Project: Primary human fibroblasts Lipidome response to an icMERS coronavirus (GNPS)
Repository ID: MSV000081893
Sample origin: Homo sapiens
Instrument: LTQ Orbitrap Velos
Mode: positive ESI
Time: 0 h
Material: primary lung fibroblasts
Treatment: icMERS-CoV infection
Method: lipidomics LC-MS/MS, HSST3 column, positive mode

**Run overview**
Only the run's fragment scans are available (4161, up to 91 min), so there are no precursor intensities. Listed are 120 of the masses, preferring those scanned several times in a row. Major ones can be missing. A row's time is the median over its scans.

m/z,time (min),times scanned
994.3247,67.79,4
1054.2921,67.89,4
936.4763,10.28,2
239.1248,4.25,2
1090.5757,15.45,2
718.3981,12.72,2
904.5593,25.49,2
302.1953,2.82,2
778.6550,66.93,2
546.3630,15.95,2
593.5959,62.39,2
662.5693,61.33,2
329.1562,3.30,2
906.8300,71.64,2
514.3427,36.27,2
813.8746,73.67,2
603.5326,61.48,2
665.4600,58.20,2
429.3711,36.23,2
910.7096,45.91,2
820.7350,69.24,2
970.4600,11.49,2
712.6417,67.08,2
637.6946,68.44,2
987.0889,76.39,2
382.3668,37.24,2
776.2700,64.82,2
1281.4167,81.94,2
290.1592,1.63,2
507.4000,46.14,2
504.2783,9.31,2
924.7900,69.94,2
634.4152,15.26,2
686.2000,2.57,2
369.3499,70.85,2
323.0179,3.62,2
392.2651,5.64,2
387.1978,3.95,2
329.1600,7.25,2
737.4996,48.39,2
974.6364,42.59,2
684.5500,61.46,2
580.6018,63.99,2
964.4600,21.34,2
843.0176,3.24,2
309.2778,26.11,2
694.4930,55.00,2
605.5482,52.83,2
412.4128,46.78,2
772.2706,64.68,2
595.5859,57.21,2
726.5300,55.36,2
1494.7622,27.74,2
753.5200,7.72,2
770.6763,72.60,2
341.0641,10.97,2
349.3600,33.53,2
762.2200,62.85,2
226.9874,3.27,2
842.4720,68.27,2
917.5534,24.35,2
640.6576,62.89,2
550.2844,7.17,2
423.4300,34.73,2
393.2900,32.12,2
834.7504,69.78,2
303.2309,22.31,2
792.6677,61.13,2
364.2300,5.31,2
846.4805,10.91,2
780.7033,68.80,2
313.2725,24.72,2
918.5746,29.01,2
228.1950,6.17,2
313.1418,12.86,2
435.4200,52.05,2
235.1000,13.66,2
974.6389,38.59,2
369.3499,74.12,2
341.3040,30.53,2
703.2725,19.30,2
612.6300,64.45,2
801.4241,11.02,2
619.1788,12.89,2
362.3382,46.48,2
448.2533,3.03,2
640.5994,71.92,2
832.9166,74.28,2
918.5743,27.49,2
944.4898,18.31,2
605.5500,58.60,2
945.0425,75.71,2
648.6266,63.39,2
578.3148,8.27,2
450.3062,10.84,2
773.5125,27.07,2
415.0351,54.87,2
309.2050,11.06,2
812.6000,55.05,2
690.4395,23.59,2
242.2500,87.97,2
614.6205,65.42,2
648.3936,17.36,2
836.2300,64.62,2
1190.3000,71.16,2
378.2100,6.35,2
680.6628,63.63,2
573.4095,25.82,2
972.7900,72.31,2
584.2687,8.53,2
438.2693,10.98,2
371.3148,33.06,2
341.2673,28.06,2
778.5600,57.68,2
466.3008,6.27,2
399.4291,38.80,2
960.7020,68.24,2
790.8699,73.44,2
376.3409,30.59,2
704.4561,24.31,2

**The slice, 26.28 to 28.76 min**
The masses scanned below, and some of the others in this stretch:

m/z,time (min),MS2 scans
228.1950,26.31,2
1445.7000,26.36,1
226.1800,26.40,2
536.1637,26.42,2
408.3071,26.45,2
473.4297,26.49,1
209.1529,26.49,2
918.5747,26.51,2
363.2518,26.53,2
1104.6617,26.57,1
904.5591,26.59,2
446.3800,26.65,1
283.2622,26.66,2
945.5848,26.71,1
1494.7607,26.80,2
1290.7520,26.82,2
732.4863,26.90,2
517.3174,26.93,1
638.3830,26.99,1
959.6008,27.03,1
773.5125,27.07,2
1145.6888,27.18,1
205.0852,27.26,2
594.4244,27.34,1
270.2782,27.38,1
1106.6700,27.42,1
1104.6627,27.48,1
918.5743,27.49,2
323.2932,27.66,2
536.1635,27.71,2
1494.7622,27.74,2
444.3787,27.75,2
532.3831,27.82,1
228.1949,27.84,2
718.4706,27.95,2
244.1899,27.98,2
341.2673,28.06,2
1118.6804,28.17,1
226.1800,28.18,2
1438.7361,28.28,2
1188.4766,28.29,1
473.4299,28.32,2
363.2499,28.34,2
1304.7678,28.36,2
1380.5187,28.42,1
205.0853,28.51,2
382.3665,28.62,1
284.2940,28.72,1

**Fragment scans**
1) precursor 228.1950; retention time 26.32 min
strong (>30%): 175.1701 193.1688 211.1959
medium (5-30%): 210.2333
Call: Ion formula probably C13H26NO2+. A better scan would help confirm this. Much of the strong signal is not assigned to this ion.

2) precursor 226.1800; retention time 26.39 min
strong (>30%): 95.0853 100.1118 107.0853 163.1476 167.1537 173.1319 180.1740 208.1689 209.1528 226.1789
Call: The ion is C13H24NO2+.
Fragment ions:
  226.1789: C13H24NO2+ precursor
  209.1528: C13H21O2+ (loss of NH3)
  208.1689: C13H22NO+ (loss of H2O)
  180.1740: C12H22N+ (loss of CH2O2)
  173.1319: C13H17+ (loss of 2 H2O + NH3)
  163.1476: C12H19+ (loss of CH5NO2)
  107.0853: C8H11+
  100.1118: C6H14N+
  95.0853: C7H11+

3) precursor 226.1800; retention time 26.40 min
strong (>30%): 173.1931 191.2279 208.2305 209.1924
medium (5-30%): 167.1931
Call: The ion is C13H24NO2+. A better scan would help confirm this. Much of the strong signal is not assigned to this ion.

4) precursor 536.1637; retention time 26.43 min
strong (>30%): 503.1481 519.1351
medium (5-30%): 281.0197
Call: Reads as siloxane background ion. A better scan would help confirm this.

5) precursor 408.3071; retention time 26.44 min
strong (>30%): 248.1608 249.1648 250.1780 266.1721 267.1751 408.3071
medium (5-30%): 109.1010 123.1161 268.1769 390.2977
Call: Ion formula probably C24H42NO4+. A better scan would help confirm this.

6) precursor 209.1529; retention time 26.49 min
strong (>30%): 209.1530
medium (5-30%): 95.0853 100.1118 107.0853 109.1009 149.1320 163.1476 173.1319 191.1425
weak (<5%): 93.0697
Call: The ion is C13H21O2+.
Fragment ions:
  209.1530: C13H21O2+ precursor
  191.1425: C13H19O+ (loss of H2O)
  173.1319: C13H17+ (loss of 2 H2O)
  163.1476: C12H19+ (loss of CH2O2)
  149.1320: C11H17+ (loss of C2H4O2)
  109.1009: C8H13+
  107.0853: C8H11+
  95.0853: C7H11+
  93.0697: C7H9+

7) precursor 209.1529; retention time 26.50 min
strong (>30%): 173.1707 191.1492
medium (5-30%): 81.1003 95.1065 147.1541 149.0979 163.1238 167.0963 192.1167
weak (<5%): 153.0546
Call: Ion formula probably C13H21O2+. A better scan would help confirm this. Much of the strong signal is not assigned to this ion.

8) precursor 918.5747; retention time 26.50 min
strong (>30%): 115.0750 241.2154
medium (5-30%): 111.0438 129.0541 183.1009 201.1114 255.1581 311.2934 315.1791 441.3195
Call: Ion formula probably C47H84NO16+.
Fragment ions:
  441.3195: C25H45O6+
  315.1791: C16H27O6+
  311.2934: C20H39O2+
  255.1581: C14H23O4+
  241.2154: C15H29O2+
  201.1114: C10H17O4+
  183.1009: C10H15O3+
  129.0541: C6H9O3+
  115.0750: C6H11O2+
  111.0438: C6H7O2+

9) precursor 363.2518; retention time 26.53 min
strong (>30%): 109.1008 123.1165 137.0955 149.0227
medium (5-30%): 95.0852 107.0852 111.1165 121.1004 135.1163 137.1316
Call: Ion C22H35O4+, likely [M+H]+ of C22H34O4; structure open.
Fragment ions:
  149.0227: C8H5O3+
  137.1316: C10H17+
  137.0955: C9H13O+
  135.1163: C10H15+
  123.1165: C9H15+
  121.1004: C9H13+
  111.1165: C8H15+
  109.1008: C8H13+
  107.0852: C8H11+
  95.0852: C7H11+

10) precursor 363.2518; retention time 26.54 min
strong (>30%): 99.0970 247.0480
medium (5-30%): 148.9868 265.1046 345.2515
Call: The ion is C22H35O4+. A better scan would help confirm this. Much of the strong signal is not assigned to this ion.

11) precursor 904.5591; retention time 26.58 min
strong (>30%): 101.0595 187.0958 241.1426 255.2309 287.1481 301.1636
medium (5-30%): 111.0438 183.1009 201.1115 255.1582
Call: Ion formula probably C46H82NO16+.
Fragment ions:
  301.1636: C15H25O6+
  287.1481: C14H23O6+
  255.2309: C16H31O2+
  255.1582: C14H23O4+
  241.1426: C13H21O4+
  201.1115: C10H17O4+
  187.0958: C9H15O4+
  183.1009: C10H15O3+
  111.0438: C6H7O2+
  101.0595: C5H9O2+

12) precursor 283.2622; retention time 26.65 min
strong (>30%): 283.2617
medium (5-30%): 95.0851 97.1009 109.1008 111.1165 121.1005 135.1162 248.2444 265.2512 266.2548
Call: Ion C18H35O2+, likely [M+H]+ of C18H34O2; structure open.
Fragment ions:
  283.2617: C18H35O2+ precursor
  265.2512: C18H33O+ (loss of H2O)
  135.1162: C10H15+
  121.1005: C9H13+
  111.1165: C8H15+
  109.1008: C8H13+
  97.1009: C7H13+
  95.0851: C7H11+

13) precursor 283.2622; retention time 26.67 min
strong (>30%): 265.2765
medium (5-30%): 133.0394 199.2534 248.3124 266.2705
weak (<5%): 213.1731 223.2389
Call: The ion is C18H35O2+. A better scan would help confirm this. Much of the strong signal is not assigned to this ion.

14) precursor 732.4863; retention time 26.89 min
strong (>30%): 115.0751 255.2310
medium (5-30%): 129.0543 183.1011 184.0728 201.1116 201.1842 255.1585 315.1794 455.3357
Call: Formula candidates: C38H70NO12+, score 0.51. Under C38H70NO12+: fragments: 455.3357 C26H47O6+, 315.1794 C16H27O6+, 255.2310 C16H31O2+, 255.1585 C14H23O4+, 201.1842 C12H25O2+, 201.1116 C10H17O4+, 183.1011 C10H15O3+, 129.0543 C6H9O3+, 115.0751 C6H11O2+. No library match.

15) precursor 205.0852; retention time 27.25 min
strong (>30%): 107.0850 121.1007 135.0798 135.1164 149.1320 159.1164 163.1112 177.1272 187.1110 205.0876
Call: The ion is C12H13O3+.

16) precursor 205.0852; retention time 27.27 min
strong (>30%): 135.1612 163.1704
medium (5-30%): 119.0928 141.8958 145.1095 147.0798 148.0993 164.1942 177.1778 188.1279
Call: The ion is C12H13O3+. A better scan would help confirm this. Much of the strong signal is not assigned to this ion.

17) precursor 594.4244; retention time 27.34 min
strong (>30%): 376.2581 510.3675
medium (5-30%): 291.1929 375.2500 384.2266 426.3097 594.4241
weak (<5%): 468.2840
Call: Formula candidates: C34H61NO5P+, score 0.40; C36H56N3O4+, score 0.10. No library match.

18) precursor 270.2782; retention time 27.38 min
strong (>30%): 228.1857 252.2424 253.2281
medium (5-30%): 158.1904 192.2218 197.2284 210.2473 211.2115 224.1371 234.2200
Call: Ion formula probably C17H36NO+. A better scan would help confirm this.

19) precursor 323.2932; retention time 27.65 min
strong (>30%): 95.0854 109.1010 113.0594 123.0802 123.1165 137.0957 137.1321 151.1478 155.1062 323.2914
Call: Ion C21H39O2+, likely [M+H]+ of C21H38O2; structure open.
Fragment ions:
  323.2914: C21H39O2+ precursor
  155.1062: C9H15O2+
  151.1478: C11H19+
  137.1321: C10H17+
  137.0957: C9H13O+
  123.1165: C9H15+
  123.0802: C8H11O+
  113.0594: C6H9O2+
  109.1010: C8H13+
  95.0854: C7H11+

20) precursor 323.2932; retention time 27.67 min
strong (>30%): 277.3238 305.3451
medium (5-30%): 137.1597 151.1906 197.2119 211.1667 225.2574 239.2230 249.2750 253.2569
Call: The ion is C21H39O2+. A better scan would help confirm this. Much of the strong signal is not assigned to this ion.

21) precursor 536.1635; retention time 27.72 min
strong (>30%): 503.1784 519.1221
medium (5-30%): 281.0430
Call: Reads as siloxane background ion. A better scan would help confirm this.

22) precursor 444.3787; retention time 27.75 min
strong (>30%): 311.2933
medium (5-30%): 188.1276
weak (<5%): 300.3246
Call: Formula candidates: C24H50N3O4+, score 0.23. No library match.

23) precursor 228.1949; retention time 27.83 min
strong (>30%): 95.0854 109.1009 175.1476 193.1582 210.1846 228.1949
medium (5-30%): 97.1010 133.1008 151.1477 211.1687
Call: The ion is C13H26NO2+. Likely class: Fatty Acyls.
Fragment ions:
  228.1949: C13H26NO2+ precursor
  211.1687: C13H23O2+ (loss of NH3)
  210.1846: C13H24NO+ (loss of H2O)
  193.1582: C13H21O+ (loss of H2O + NH3)
  175.1476: C13H19+ (loss of 2 H2O + NH3)
  151.1477: C11H19+ (loss of C2H7NO2)
  133.1008: C10H13+
  109.1009: C8H13+
  97.1010: C7H13+
  95.0854: C7H11+

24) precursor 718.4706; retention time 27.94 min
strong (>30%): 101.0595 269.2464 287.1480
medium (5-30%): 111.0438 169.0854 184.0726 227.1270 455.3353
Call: Ion C37H68NO12+, likely [M+NH4]+ of C37H64O12; structure open. Likely class: Carboxylic acids and derivatives.
Fragment ions:
  455.3353: C26H47O6+
  287.1480: C14H23O6+
  269.2464: C17H33O2+
  227.1270: C12H19O4+
  169.0854: C9H13O3+
  111.0438: C6H7O2+
  101.0595: C5H9O2+

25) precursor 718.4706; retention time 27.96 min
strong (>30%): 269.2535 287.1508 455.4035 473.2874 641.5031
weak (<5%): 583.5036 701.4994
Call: The ion is C37H68NO12+. A better scan would help confirm this.

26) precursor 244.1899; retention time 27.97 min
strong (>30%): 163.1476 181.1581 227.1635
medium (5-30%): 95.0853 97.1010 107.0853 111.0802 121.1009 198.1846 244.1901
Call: The ion is C13H26NO3+.
Fragment ions:
  244.1901: C13H26NO3+ precursor
  227.1635: C13H23O3+ (loss of NH3)
  198.1846: C12H24NO+ (loss of CH2O2)
  181.1581: C12H21O+ (loss of CH5NO2)
  163.1476: C12H19+
  121.1009: C9H13+
  111.0802: C7H11O+
  107.0853: C8H11+
  97.1010: C7H13+
  95.0853: C7H11+

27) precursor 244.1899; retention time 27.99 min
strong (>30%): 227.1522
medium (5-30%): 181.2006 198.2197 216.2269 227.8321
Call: The ion is C13H26NO3+. A better scan would help confirm this.

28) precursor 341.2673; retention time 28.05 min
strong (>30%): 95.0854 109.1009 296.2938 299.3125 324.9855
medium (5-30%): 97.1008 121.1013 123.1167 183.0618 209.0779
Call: Ion formula probably C20H37O4+.

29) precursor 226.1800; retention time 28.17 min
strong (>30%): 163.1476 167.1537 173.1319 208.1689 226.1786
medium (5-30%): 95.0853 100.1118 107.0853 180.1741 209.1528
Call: The ion is C13H24NO2+.
Fragment ions:
  226.1786: C13H24NO2+ precursor
  209.1528: C13H21O2+ (loss of NH3)
  208.1689: C13H22NO+ (loss of H2O)
  180.1741: C12H22N+ (loss of CH2O2)
  173.1319: C13H17+ (loss of 2 H2O + NH3)
  163.1476: C12H19+ (loss of CH5NO2)
  107.0853: C8H11+
  100.1118: C6H14N+
  95.0853: C7H11+

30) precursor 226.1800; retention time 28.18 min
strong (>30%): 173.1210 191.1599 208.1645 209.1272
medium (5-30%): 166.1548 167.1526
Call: The ion is C13H24NO2+. A better scan would help confirm this. Much of the strong signal is not assigned to this ion.

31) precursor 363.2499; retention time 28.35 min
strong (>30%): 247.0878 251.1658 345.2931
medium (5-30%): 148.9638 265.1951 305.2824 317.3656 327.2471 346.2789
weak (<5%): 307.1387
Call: The ion is C20H36NaO4+. A better scan would help confirm this.

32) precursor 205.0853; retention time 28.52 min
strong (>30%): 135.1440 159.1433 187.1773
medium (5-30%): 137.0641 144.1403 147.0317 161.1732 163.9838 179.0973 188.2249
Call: The ion is C12H13O3+. A better scan would help confirm this. Much of the strong signal is not assigned to this ion.

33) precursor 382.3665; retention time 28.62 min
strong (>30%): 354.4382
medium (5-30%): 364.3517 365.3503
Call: Ion formula probably C24H48NO2+. Much of the strong signal is not assigned to this ion.

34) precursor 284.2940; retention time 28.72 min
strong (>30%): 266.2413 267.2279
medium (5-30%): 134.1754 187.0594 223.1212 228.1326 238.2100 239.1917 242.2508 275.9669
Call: Ion formula probably C18H38NO+. Much of the strong signal is not assigned to this ion.

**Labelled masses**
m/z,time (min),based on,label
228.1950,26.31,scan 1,tentatively C13H26NO2+ (the spectrum may be mixed)
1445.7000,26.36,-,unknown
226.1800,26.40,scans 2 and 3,C13H24NO2+
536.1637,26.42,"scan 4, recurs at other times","probably a siloxane background ion (perhaps background, or a peak's tail)"
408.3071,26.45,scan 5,tentatively C24H42NO4+
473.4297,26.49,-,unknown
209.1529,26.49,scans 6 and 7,C13H21O2+
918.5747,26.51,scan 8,tentatively C47H84NO16+
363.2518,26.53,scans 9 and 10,probably C22H34O4 [M+H]+
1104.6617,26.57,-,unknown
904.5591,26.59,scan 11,tentatively C46H82NO16+
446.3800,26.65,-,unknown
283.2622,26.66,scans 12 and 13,probably C18H34O2 [M+H]+
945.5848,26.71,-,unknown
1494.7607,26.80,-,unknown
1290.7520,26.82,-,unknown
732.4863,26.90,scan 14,unknown
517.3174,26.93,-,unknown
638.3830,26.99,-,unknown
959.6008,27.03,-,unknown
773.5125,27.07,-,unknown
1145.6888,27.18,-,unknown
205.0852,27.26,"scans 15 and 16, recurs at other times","probably C12H13O3+ (perhaps background, or a peak's tail)"
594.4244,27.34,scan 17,unknown
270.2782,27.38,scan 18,tentatively C17H36NO+
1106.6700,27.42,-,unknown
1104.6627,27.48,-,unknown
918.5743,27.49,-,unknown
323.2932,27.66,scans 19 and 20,probably C21H38O2 [M+H]+
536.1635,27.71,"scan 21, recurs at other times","probably a siloxane background ion (perhaps background, or a peak's tail)"
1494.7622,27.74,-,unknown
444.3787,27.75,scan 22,unknown
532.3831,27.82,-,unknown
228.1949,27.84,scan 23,C13H26NO2+
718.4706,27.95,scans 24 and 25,probably C37H64O12 [M+NH4]+
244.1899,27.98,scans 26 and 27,C13H26NO3+
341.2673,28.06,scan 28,tentatively C20H37O4+
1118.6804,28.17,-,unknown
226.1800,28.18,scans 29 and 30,C13H24NO2+
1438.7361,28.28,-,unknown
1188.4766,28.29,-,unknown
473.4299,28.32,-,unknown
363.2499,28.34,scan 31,probably C20H36NaO4+
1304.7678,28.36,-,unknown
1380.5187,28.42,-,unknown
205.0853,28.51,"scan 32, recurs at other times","probably C12H13O3+ (the spectrum may be mixed) (perhaps background, or a peak's tail)"
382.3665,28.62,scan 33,tentatively C24H48NO2+ (the spectrum may be mixed)
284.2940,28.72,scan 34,tentatively C18H38NO+ (the spectrum may be mixed)